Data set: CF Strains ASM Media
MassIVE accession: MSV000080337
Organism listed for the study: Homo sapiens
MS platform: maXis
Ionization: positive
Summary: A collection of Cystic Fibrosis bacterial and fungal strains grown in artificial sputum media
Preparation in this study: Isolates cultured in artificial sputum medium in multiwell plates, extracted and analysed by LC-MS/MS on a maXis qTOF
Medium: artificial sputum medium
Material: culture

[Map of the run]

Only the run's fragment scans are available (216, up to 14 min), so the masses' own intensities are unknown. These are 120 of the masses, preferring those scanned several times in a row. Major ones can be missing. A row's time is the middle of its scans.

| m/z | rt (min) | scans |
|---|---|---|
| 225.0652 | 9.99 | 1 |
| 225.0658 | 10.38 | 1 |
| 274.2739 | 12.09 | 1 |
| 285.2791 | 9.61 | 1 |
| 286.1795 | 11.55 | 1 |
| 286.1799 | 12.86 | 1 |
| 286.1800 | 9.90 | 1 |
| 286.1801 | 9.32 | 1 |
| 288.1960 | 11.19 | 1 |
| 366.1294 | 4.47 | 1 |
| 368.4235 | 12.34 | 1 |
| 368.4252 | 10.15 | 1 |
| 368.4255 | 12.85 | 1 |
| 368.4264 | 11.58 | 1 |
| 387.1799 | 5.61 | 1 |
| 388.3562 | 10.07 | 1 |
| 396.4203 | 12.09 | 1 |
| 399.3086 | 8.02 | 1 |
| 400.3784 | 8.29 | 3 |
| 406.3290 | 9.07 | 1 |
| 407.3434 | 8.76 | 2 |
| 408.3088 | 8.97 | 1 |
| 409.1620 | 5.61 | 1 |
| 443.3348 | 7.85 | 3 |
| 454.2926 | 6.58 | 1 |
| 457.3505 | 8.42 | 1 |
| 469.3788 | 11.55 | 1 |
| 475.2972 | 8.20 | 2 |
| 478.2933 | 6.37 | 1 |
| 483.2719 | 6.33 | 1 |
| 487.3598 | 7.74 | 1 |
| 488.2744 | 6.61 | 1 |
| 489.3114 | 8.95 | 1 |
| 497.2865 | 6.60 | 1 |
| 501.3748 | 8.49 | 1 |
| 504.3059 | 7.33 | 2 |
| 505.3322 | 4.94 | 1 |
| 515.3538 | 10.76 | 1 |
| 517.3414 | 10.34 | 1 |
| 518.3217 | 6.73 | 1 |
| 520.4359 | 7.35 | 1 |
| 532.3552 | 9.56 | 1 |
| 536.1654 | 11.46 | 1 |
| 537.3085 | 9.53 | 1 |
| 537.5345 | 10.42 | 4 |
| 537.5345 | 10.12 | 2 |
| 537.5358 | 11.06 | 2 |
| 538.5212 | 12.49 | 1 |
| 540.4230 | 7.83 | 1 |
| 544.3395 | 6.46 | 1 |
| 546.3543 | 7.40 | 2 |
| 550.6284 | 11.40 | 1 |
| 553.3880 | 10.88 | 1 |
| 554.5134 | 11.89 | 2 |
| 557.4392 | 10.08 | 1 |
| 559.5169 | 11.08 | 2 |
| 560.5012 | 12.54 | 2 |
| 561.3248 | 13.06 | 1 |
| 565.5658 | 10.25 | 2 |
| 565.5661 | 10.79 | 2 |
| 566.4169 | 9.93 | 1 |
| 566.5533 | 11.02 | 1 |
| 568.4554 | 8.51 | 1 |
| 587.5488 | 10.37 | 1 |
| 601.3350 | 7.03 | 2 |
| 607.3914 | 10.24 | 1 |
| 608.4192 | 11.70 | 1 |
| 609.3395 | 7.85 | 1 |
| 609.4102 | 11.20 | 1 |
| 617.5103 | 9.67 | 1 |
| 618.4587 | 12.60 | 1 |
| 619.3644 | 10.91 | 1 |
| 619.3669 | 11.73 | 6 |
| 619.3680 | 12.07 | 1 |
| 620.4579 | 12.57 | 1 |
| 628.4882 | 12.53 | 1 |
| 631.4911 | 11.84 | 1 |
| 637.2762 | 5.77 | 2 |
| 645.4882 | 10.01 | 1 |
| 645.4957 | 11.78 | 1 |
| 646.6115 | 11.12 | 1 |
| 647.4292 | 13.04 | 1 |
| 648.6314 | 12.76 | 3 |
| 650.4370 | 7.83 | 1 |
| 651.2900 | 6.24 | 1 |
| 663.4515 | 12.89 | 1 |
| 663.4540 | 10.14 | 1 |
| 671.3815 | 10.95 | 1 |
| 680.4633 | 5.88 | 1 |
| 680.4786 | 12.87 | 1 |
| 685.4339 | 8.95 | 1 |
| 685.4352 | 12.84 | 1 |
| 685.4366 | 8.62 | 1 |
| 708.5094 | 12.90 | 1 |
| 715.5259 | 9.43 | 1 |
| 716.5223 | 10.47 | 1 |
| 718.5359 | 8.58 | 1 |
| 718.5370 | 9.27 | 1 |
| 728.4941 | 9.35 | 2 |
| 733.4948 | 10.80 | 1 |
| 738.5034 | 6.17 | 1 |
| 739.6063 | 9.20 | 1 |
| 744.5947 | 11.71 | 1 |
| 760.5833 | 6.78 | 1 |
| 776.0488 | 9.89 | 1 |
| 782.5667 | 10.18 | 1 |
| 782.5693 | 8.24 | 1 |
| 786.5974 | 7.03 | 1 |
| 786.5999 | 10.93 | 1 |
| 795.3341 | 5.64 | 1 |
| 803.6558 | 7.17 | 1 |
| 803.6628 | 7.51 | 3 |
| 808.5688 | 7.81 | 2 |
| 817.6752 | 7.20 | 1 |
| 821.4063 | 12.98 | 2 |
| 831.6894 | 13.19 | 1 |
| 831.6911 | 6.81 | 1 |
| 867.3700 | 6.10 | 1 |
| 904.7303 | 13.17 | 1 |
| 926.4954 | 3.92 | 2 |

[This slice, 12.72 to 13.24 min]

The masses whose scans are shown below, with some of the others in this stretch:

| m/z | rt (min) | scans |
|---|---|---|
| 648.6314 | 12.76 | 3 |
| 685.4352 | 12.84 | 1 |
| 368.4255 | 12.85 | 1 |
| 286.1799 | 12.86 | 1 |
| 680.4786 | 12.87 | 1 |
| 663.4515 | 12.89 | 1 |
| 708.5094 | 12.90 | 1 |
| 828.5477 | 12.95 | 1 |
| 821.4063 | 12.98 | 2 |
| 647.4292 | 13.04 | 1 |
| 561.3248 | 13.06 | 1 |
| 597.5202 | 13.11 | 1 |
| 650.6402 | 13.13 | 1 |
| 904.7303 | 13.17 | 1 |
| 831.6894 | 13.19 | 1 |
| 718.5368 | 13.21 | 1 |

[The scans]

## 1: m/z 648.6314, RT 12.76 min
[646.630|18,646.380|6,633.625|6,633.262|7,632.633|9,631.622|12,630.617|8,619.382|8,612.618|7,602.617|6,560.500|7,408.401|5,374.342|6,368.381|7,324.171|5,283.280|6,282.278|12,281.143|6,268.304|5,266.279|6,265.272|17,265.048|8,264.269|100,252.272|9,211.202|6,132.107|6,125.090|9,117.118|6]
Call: Level 3: Cer 18:1;O2/24:1 | C42H81NO3 | [M+H]+.
Peak assignments:
- 264.269 = C18H34N+
- 282.278 = C18H36NO+
- 630.617 = C42H80NO2+ (loss of H2O)

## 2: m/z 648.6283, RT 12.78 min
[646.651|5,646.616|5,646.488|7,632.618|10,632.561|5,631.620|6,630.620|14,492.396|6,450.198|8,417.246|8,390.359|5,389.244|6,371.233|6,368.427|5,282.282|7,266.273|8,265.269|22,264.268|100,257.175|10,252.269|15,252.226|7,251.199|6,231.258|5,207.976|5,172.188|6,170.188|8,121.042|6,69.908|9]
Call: Lipid: Cer 18:1;O2/24:1 (C42H81NO3, [M+H]+).
Peak assignments:
- 251.199 = C16H27O2+
- 252.269 = C17H34N+
- 264.268 = C18H34N+
- 368.427 = C25H54N+
- 630.620 = C42H80NO2+ (loss of H2O)

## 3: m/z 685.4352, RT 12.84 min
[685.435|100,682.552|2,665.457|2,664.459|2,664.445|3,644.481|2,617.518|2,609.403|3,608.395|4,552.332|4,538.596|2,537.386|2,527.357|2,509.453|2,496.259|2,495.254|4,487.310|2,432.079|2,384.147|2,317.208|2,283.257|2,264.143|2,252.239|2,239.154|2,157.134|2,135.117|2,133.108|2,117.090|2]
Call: Ion formula C42H63NaO4P+; adduct and structure open. Another ion of the same compound would help confirm this.

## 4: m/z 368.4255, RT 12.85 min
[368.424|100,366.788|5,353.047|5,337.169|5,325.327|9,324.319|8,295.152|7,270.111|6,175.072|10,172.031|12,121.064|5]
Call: Best ion formula, uncertain: C25H54N+.

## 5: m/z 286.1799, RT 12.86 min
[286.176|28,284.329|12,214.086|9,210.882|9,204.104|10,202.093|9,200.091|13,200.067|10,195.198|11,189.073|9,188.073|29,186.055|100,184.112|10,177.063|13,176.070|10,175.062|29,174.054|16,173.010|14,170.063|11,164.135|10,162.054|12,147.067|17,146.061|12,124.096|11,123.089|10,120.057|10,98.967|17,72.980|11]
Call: Best ion formula, uncertain: C18H24NO2+.

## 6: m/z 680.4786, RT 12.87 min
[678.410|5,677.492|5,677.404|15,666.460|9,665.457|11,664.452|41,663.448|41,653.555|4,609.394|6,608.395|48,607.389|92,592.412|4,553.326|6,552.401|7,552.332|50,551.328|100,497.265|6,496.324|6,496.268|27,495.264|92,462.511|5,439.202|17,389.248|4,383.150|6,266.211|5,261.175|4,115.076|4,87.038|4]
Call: Best ion formula, uncertain: C42H67NO4P+. (p = 0.86). Likely class: Organic phosphoric acids and derivatives.
Peak assignments:
- 439.202 = C26H32O4P+
- 495.264 = C30H40O4P+ (loss of C12H27N)
- 551.328 = C34H48O4P+ (loss of C8H19N)
- 607.389 = C38H56O4P+ (loss of C4H11N)
- 664.452 = C41H63NO4P+ (loss of CH4)
- 666.460 = C41H65NO4P+ (loss of CH2)

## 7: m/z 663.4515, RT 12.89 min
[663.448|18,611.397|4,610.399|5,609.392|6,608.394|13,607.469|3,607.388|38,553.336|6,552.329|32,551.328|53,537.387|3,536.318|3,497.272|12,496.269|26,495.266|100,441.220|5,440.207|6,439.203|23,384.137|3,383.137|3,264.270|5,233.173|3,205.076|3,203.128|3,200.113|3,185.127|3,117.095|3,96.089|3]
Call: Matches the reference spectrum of Tris(2,4-di-tert-butylphenyl)phosphate. Formula C42H63O4P, ion [M+H]+, structure c1(C(C)(C)C)ccc(OP(=O)(Oc2ccc(C(C)(C)C)cc2C(C)(C)C)Oc2ccc(C(C)(C)C)cc2C(C)(C)C)c(C(C)(C)C)c1. (Organic acids and derivatives / Organic phosphoric acids and derivatives).
Peak assignments:
- 439.203 = C26H32O4P+
- 495.266 = C30H40O4P+ (loss of C12H24)
- 551.328 = C34H48O4P+ (loss of C8H16)
- 607.388 = C38H56O4P+ (loss of C4H8)
- 663.448 = C42H64O4P+ (precursor)

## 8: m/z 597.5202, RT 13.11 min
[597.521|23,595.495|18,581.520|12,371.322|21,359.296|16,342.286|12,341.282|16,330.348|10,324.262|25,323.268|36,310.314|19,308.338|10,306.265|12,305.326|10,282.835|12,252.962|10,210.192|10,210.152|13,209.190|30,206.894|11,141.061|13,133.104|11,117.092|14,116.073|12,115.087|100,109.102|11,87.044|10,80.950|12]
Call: Best ion formula, uncertain: C35H69N2O5+.

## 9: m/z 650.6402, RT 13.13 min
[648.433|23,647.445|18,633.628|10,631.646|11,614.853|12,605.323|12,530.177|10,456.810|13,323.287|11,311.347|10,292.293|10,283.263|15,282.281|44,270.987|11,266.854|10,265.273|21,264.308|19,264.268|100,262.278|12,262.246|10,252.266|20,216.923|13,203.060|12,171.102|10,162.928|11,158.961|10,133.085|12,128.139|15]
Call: A weak lead: Cer 42:1;O2, C42H83NO3, [M+H]+. Much of the strong signal is not assigned to this ion.

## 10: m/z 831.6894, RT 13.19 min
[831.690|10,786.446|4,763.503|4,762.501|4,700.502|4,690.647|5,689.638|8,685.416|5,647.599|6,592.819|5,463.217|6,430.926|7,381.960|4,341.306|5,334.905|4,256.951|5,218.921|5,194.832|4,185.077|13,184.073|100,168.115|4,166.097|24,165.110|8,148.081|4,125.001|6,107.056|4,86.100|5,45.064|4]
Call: Best ion formula, uncertain: C47H96N2O7P+.
Peak assignments:
- 125.001 = C2H6O4P+
- 184.073 = C5H15NO4P+
- 690.647 = C41H89NO4P+ (loss of C6H7NO3)
- 831.690 = C47H96N2O7P+ (precursor)

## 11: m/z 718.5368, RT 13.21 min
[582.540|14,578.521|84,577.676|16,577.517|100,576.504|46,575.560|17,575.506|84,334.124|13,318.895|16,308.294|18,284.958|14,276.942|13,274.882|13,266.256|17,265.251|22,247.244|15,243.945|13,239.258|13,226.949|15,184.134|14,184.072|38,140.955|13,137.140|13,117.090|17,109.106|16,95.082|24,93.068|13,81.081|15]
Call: Ion formula C39H77NO8P+; adduct and structure open. (p = 0.98). Likely class: Glycerophospholipids.
Peak assignments:
- 117.090 = C6H13O2+
- 184.072 = C5H15NO4P+
- 184.134 = C10H18NO2+
- 247.244 = C18H31+
- 265.251 = C18H33O+
- 308.294 = C20H38NO+
- 575.506 = C37H67O4+
- 577.517 = C37H69O4+ (loss of C2H8NO4P)

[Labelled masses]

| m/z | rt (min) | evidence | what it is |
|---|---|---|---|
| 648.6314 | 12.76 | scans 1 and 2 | Cer 18:1;O2/24:1, C42H81NO3 [M+H]+ |
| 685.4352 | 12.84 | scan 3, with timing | probably [M+Na]+ of the molecule that gives 663.4515 (putatively Tris(2,4-di-tert-butylphenyl)phosphate), usually a lab contaminant |
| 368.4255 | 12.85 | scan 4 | tentatively C25H54N+ |
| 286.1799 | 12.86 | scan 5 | tentatively C18H24NO2+ |
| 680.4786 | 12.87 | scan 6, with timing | probably [M+NH4]+ of the molecule that gives 663.4515 (putatively Tris(2,4-di-tert-butylphenyl)phosphate), usually a lab contaminant |
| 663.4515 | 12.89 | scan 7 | putatively Tris(2,4-di-tert-butylphenyl)phosphate, C42H63O4P [M+H]+, usually a lab contaminant |
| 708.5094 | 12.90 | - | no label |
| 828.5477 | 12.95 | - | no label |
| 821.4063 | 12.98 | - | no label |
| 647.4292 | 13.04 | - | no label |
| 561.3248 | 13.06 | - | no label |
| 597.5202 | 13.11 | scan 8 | tentatively C35H69N2O5+ |
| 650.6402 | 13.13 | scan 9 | tentatively Cer 42:1;O2, C42H83NO3 [M+H]+ (the spectrum may be mixed) |
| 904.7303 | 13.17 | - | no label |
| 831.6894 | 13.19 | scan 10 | tentatively C47H96N2O7P+ |
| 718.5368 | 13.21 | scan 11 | C39H77NO8P+ |

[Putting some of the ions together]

- At 12.89 min, 3 masses probably come from one molecule, putatively Tris(2,4-di-tert-butylphenyl)phosphate (C42H63O4P), usually a lab contaminant: 663.4515 [M+H]+, 685.4352 [M+Na]+ and 680.4786 [M+NH4]+.